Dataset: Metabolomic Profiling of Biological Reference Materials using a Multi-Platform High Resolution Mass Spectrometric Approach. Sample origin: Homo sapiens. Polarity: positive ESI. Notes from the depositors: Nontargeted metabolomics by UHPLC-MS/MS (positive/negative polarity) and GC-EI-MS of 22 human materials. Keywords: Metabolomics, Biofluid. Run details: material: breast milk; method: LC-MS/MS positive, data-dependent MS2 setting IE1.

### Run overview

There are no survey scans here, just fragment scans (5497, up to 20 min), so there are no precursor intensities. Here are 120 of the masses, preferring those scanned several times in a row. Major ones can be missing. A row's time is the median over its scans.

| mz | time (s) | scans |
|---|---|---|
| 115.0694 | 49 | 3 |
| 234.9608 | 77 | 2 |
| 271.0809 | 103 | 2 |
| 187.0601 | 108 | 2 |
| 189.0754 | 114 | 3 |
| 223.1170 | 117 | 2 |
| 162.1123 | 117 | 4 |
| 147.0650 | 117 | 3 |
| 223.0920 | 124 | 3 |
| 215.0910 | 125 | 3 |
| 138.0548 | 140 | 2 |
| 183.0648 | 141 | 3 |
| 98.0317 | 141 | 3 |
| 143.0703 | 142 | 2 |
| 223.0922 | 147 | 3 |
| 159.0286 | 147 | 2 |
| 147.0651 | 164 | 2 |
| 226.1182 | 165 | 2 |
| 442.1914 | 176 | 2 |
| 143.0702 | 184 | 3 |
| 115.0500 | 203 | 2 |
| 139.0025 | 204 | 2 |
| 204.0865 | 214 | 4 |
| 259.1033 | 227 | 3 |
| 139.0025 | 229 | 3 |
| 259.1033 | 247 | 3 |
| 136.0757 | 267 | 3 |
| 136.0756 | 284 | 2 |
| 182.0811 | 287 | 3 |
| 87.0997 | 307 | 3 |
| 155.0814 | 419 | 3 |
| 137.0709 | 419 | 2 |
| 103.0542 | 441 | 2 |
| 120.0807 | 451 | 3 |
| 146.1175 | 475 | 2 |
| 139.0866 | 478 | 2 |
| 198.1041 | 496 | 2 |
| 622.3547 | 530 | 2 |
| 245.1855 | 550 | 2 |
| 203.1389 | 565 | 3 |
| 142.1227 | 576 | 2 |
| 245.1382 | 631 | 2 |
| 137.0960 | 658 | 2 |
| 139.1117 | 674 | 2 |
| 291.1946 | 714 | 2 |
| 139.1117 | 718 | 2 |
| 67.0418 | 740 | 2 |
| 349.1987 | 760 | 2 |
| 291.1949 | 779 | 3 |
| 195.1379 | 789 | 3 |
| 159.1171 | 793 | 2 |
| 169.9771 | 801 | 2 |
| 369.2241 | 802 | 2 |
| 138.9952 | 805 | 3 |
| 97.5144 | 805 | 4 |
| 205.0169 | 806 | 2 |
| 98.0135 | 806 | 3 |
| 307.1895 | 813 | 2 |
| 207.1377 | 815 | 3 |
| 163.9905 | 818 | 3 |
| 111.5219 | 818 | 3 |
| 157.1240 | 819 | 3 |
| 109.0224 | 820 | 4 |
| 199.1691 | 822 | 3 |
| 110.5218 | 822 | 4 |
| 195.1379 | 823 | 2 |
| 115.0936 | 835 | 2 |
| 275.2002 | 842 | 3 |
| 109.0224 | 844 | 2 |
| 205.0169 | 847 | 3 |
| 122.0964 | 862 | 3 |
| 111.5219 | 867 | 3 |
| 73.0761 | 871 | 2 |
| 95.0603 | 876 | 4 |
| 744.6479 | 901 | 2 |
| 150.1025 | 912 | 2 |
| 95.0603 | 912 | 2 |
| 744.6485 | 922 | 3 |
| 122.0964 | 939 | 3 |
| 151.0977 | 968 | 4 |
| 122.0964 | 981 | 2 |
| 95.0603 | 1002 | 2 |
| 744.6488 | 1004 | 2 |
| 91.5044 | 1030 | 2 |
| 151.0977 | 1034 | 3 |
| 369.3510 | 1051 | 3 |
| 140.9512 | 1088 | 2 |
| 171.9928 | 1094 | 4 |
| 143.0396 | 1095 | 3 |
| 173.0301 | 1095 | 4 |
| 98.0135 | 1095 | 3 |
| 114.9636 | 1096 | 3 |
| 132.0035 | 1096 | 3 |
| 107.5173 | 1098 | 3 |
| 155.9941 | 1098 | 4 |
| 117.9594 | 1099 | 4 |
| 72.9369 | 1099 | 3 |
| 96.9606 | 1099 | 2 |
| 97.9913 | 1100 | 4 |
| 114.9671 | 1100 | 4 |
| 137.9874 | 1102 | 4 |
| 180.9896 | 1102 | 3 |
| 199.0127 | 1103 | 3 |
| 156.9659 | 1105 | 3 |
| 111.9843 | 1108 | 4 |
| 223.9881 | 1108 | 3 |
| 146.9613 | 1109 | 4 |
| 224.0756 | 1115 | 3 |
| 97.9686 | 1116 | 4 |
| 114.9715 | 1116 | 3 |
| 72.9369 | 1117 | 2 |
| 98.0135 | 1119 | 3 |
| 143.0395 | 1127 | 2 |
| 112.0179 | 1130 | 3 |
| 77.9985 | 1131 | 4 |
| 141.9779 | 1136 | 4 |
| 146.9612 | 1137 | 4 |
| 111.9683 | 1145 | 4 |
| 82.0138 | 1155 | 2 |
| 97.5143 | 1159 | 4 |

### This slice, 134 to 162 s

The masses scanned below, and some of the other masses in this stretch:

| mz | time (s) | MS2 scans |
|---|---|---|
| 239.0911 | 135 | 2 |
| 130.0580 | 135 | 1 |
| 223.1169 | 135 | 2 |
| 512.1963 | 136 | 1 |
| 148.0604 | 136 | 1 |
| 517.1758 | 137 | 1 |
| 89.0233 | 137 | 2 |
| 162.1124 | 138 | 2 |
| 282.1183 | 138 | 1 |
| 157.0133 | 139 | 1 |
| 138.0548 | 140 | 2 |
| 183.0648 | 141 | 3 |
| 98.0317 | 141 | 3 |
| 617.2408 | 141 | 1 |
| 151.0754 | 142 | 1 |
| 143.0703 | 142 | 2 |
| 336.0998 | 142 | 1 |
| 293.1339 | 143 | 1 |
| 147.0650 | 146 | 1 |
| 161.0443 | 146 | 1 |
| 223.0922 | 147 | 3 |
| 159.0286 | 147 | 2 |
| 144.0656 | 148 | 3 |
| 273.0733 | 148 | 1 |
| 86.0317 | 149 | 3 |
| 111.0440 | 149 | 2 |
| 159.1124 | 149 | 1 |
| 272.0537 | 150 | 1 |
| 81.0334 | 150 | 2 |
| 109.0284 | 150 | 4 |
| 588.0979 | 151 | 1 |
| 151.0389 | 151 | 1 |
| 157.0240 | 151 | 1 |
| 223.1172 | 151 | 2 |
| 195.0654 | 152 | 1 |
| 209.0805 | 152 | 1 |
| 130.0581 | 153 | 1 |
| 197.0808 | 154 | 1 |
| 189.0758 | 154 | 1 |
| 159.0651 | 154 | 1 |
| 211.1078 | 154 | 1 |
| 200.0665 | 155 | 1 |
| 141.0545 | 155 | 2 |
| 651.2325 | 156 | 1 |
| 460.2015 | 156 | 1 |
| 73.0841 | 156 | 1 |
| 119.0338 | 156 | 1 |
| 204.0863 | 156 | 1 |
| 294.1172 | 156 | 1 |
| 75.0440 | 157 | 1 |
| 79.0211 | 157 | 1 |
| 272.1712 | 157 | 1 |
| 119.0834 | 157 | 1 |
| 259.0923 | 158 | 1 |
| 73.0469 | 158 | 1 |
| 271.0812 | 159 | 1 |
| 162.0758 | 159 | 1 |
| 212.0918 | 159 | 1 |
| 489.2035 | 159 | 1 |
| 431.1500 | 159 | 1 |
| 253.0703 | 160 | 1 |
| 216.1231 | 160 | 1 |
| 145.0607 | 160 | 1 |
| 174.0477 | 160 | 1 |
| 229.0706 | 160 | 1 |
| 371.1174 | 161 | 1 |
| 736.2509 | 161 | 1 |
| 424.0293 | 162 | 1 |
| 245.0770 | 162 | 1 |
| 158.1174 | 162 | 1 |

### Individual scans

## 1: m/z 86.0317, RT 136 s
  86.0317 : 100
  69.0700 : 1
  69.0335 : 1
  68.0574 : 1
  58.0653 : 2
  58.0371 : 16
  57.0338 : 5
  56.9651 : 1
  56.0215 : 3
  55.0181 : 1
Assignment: Losses from the precursor: CO to 58.0371, CH2O to 56.0215. Composition C4H5O2+; not identified further. What was isolated is the M+1 isotope of that ion.

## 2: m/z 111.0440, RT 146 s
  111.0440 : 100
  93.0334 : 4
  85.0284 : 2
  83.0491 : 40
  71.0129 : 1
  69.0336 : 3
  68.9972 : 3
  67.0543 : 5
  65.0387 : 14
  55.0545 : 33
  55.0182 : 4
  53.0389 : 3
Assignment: Assigned product ions: 93.0334 C6H5O+, 83.0491 C5H7O+, 67.0543 C5H7+, 65.0387 C5H5+, 55.0545 C4H7+, 55.0182 C3H3O+. Composition C6H7O2+; not identified further.

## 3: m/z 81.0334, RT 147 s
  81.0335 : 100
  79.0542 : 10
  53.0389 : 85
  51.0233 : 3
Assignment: Composition C5H5O+; not identified further.

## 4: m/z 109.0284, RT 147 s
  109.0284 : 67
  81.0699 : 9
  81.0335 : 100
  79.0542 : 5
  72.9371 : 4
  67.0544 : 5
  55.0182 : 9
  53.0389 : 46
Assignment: Assigned ions: 81.0335 C5H5O+, 53.0389 C4H5+. Composition C6H5O2+; not identified further.

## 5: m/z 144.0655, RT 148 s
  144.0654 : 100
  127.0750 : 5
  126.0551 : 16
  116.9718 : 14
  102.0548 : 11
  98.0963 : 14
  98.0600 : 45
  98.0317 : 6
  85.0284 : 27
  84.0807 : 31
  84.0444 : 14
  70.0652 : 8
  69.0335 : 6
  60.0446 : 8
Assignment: Fragment formulas: 126.0551 C6H8NO2+, 98.0600 C5H8NO+, 85.0284 C4H5O2+, 84.0444 C4H6NO+. Composition C6H10NO3+; not identified further.

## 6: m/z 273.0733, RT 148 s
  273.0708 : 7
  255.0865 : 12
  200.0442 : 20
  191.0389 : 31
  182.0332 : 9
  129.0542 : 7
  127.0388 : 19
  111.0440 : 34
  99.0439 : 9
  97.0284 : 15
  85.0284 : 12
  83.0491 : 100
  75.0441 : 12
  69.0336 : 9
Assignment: Low-mass fragments fit 127.0388 C6H7O3+, 111.0440 C6H7O2+, 97.0284 C5H5O2+, 83.0491 C5H7O+, 75.0441 C3H7O2+. No confident formula. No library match.

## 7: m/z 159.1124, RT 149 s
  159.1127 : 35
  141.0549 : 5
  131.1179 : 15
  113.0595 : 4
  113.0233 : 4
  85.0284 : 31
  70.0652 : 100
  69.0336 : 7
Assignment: Losses from the precursor: CO to 131.1179. Assigned ions: 131.1179 C6H15N2O+, 85.0284 C4H5O2+, 70.0652 C4H8N+. C7H15N2O2+; most likely C7H14N2O2 as [M+H]+. No structure assigned.

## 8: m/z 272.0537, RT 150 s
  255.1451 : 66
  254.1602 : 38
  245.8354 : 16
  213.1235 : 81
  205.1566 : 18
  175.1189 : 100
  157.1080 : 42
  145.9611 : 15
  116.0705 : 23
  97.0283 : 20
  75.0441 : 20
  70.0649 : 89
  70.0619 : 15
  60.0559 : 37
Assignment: Low-mass fragments fit 116.0705 C5H10NO2+, 97.0283 C5H5O2+, 75.0441 C3H7O2+, 70.0649 C4H8N+. No confident formula. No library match.

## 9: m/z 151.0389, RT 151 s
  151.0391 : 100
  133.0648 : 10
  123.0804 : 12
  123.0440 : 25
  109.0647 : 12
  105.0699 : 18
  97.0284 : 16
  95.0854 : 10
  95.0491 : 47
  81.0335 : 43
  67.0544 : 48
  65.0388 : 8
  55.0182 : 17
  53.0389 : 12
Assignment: Peaks explained: 95.0491 C6H7O+, 67.0544 C5H7+. Composition C8H7O3+; not identified further.

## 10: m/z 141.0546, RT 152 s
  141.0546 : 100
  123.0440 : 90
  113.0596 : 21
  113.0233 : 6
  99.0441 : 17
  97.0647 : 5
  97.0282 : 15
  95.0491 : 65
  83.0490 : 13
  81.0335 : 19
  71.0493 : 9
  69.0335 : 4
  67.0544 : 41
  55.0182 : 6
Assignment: Fragments: 123.0440 C7H7O2+, 113.0596 C6H9O2+, 95.0491 C6H7O+, 67.0544 C5H7+. Composition C7H9O3+; not identified further.

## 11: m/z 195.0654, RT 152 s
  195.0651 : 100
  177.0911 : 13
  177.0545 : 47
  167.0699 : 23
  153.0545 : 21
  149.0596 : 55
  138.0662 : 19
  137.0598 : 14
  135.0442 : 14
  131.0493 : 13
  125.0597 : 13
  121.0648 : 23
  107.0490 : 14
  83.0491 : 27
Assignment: Assigned ions: 177.0545 C10H9O3+, 149.0596 C9H9O2+, 83.0491 C5H7O+. C10H11O4+; most likely C10H10O4 as [M+H]+. No structure assigned.
Possible structures for C10H10O4 [M+H]+ (probability):
- 8% 2-(2,5-dioxocyclopentyl)cyclopentane-1,3-dione, O=C1CCC(=O)C1C1C(=O)CCC1=O
- 7% 2,5,9-trioxapentacyclo[6.5.0.01,3.04,6.08,10]tridecan-7-one, O=C1C2OC2C2OC23CCCC2OC123
- 4% 1,2-bis(2,3-dihydrofuran-2-yl)ethane-1,2-dione, O=C(C(=O)C1CC=CO1)C1CC=CO1
- 81% not listed

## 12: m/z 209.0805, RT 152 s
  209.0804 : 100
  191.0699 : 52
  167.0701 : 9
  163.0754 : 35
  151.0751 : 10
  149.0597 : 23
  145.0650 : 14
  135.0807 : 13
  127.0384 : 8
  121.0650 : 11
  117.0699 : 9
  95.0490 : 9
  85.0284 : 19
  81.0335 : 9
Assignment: Peaks explained: 191.0699 C11H11O3+, 163.0754 C10H11O2+. Composition C11H13O4+; not identified further.

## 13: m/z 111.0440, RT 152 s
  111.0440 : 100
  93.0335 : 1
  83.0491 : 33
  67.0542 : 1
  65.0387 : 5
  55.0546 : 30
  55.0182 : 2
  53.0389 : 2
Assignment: Fragments: 83.0491 C5H7O+, 55.0546 C4H7+. Composition C6H7O2+; not identified further.

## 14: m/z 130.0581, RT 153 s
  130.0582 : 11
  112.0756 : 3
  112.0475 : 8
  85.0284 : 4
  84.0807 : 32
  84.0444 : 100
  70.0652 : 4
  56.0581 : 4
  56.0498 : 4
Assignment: No confident formula. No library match.

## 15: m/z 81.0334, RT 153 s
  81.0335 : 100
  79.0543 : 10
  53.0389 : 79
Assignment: Composition C5H5O+; not identified further.

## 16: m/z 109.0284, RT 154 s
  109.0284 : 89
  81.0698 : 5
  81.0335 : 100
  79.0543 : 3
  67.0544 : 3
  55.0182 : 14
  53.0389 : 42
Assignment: Assigned product ions: 81.0335 C5H5O+, 55.0182 C3H3O+, 53.0389 C4H5+. Composition C6H5O2+; not identified further.

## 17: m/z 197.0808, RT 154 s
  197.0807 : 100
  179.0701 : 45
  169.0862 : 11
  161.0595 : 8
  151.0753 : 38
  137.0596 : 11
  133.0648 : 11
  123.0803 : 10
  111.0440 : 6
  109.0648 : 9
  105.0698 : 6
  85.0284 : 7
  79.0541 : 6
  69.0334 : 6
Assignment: Assigned ions: 179.0701 C10H11O3+, 169.0862 C9H13O3+, 151.0753 C9H11O2+, 137.0596 C8H9O2+. C10H13O4+; most likely C10H12O4 as [M+H]+. No structure assigned.

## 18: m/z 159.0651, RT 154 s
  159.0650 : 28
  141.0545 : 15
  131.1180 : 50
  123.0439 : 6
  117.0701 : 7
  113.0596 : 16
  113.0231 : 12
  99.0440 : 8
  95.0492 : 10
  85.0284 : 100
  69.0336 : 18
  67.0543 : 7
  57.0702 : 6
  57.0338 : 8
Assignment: Peaks explained: 113.0596 C6H9O2+, 85.0284 C4H5O2+, 69.0336 C4H5O+. Composition C7H11O4+; not identified further.

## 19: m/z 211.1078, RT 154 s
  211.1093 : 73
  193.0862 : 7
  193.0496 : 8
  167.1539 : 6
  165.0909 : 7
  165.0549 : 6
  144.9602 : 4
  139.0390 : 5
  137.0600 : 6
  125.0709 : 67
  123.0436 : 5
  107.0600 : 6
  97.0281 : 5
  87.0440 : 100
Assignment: Low-mass fragments fit 139.0390 C7H7O3+, 137.0600 C8H9O2+, 125.0709 C6H9N2O+, 107.0600 C6H7N2+, 87.0440 C4H7O2+. Formula candidates: C10H15N2O3+ 0.41. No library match.

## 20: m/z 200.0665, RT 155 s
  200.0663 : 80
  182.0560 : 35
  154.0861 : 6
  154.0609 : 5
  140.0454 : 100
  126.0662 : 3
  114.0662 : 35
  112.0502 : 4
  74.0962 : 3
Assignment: Fragment formulas: 182.0560 C7H8N3O3+, 154.0609 C6H8N3O2+, 140.0454 C5H6N3O2+, 114.0662 C4H8N3O+. C7H10N3O4+; most likely C7H9N3O4 as [M+H]+. No structure assigned.
Possible structures for C7H9N3O4 [M+H]+ (probability):
- 19% 3-[2-(1,2,4-oxadiazol-3-yl)ethylamino]-3-oxopropanoic acid, O=C(O)CC(=O)NCCc1ncon1
- 81% not listed

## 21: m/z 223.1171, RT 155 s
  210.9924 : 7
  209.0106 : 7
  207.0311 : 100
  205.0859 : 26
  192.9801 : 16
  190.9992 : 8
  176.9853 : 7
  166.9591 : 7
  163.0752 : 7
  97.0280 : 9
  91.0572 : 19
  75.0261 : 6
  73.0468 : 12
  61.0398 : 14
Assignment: Likely siloxane background ion.

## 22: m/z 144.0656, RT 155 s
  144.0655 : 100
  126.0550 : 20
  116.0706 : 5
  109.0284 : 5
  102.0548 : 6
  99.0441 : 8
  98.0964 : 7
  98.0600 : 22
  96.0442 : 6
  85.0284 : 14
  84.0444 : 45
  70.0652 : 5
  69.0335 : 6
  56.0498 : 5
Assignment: Fragment formulas: 98.0600 C5H8NO+, 84.0444 C4H6NO+. Composition C6H10NO3+; not identified further. Possibly formed in the source.

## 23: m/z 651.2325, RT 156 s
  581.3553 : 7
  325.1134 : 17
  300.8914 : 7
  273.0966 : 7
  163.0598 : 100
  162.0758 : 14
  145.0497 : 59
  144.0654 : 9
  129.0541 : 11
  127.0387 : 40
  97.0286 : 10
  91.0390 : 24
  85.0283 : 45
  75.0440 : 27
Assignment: Assigned product ions: 163.0598 C6H11O5+, 145.0497 C6H9O4+, 127.0387 C6H7O3+, 91.0390 C3H7O3+, 85.0283 C4H5O2+, 75.0440 C3H7O2+. Tentative composition C24H43O20+.

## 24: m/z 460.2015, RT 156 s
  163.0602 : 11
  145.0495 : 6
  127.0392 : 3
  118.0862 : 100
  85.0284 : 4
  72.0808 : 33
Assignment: Formula candidates: C17H34NO13+ 0.85. If C17H34NO13+: fragment formulas: 163.0602 C6H11O5+, 145.0495 C6H9O4+, 85.0284 C4H5O2+. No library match.

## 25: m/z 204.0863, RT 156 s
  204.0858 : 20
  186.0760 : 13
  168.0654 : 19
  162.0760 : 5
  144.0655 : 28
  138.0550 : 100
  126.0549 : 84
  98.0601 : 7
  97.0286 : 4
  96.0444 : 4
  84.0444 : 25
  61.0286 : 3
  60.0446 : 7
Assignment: Assigned product ions: 144.0655 C6H10NO3+, 138.0550 C7H8NO2+, 126.0549 C6H8NO2+, 84.0444 C4H6NO+. Level 2: N-acetylglucosamine | C8H15NO6 | [M+H-H2O]+ | CC(O)=NC1C(O)OC(CO)C(O)C1O. Compound class: Organic oxygen compounds / Organooxygen compounds.

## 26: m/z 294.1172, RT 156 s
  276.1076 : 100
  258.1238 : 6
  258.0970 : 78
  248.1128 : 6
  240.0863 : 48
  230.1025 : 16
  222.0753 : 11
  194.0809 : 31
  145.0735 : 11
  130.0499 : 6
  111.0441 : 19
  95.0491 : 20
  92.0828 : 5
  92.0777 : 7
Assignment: Assigned product ions: 276.1076 C11H18NO7+, 258.0970 C11H16NO6+. C11H20NO8+; most likely C11H19NO8 as [M+H]+. No structure assigned. Likely class: Carboxylic acids and derivatives.

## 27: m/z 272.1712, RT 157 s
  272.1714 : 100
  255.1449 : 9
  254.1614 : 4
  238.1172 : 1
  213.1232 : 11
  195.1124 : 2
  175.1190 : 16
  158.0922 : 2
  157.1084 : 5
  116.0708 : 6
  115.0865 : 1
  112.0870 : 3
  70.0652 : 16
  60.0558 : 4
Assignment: Peaks explained: 255.1449 C11H19N4O3+, 213.1232 C10H17N2O3+, 175.1190 C6H15N4O2+, 70.0652 C4H8N+. C11H21N5O3, [M+H]+: Prolylarginine or an isomer (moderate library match). C1CCC(C(=O)NC(CCCNC(=N)N)C(=O)O)N1. Belongs to Organic acids and derivatives / Carboxylic acids and derivatives.

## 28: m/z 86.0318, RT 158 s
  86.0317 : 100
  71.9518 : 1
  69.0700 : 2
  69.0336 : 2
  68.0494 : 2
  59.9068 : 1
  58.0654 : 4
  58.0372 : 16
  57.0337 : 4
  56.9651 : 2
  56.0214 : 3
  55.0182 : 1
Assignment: Losses from the precursor: CO to 58.0372, CH2O to 56.0214. Composition C4H5O2+; not identified further. What was isolated is the M+1 isotope of that ion.

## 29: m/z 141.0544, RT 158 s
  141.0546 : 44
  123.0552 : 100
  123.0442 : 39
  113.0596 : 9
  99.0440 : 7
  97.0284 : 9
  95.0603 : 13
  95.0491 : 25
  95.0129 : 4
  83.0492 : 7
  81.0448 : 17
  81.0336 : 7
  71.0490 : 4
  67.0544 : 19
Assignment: Losses from the precursor: H2O to 123.0442, CH2O2 to 95.0491, C2H2O3 to 67.0544. Fragment formulas: 123.0442 C7H7O2+, 97.0284 C5H5O2+, 95.0491 C6H7O+, 67.0544 C5H7+. Composition C7H9O3+; not identified further.

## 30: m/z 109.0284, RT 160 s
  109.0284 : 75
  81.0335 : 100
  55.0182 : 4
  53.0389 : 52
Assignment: Fragment formulas: 81.0335 C5H5O+, 53.0389 C4H5+. Composition C6H5O2+; not identified further.
Possible structures (probability):
- 27% 1,4-benzoquinone, O=C1C=CC(=O)C=C1 as [M+H]+
- 10% 5-Hydroxymethyl-2-furancarboxaldehyde, O=Cc1ccc(CO)o1 as [M+H-H2O]+
- 6% 1,2-Benzoquinone, O=C1C=CC=CC1=O as [M+H]+
- 57% not listed

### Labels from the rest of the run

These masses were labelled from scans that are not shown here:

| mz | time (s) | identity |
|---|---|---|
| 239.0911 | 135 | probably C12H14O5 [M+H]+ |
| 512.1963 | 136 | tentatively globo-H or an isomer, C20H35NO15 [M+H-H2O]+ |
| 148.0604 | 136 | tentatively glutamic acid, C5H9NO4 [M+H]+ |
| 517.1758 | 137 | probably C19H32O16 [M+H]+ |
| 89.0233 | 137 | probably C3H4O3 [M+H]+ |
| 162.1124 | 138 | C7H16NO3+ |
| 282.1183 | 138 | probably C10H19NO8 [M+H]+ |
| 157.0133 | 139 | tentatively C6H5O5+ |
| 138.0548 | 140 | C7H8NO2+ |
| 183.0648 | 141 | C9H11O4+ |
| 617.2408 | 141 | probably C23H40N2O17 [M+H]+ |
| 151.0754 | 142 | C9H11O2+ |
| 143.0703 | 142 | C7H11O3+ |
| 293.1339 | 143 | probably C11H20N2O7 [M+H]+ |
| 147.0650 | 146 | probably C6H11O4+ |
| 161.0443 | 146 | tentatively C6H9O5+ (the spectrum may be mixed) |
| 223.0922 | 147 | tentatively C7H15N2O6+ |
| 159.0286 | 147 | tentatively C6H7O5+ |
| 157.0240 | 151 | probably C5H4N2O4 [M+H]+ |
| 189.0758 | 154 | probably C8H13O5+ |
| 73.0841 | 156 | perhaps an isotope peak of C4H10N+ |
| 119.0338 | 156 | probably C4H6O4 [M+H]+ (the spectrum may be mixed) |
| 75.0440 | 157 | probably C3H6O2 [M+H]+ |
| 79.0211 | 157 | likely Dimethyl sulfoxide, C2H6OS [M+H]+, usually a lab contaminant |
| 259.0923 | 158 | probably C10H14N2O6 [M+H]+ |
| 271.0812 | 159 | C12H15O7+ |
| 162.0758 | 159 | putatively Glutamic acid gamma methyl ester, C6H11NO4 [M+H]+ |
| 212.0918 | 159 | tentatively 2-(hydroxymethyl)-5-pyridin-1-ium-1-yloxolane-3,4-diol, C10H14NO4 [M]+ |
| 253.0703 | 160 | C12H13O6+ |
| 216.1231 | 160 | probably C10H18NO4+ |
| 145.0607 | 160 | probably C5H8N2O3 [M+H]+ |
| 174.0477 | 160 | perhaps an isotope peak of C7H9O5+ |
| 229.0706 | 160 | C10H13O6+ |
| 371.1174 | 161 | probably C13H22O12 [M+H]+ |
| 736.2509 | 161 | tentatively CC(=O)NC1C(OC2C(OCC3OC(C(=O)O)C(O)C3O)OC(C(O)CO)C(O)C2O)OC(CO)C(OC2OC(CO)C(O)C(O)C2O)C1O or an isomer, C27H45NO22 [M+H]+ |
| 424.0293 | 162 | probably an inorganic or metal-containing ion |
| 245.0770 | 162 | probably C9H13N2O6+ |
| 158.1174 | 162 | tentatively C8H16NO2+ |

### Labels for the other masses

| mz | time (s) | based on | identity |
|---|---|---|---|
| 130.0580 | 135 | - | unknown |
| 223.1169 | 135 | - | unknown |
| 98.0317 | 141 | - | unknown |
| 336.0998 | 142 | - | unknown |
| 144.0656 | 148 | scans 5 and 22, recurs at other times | C6H10NO3+ (perhaps background, or a peak's tail) |
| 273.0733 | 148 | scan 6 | unknown |
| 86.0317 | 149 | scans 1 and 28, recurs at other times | perhaps an isotope peak of C4H5O2+ (perhaps background, or a peak's tail) |
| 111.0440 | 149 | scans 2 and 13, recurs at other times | C6H7O2+ (perhaps background, or a peak's tail) |
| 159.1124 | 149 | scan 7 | probably C7H14N2O2 [M+H]+ |
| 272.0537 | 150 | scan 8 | unknown |
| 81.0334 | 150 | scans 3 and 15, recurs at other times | C5H5O+ (perhaps background, or a peak's tail) |
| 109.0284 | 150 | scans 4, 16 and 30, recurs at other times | C6H5O2+ (perhaps background, or a peak's tail) |
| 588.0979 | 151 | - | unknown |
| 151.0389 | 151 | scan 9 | C8H7O3+ |
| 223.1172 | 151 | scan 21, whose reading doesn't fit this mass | unknown |
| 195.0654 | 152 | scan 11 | probably C10H10O4 [M+H]+ |
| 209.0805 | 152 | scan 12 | C11H13O4+ |
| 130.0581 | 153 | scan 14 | unknown |
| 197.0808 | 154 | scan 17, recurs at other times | probably C10H12O4 [M+H]+ (perhaps background, or a peak's tail) |
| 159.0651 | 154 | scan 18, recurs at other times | C7H11O4+ (perhaps background, or a peak's tail) |
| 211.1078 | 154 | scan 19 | unknown |
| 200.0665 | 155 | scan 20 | probably C7H9N3O4 [M+H]+ |
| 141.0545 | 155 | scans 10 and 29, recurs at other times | C7H9O3+ (perhaps background, or a peak's tail) |
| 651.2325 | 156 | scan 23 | tentatively C24H43O20+ |
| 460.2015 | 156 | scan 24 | unknown |
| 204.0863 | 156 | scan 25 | putatively N-acetylglucosamine, C8H15NO6 [M+H-H2O]+ |
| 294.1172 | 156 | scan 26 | probably C11H19NO8 [M+H]+ |
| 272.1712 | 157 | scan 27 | tentatively Prolylarginine or an isomer, C11H21N5O3 [M+H]+ |
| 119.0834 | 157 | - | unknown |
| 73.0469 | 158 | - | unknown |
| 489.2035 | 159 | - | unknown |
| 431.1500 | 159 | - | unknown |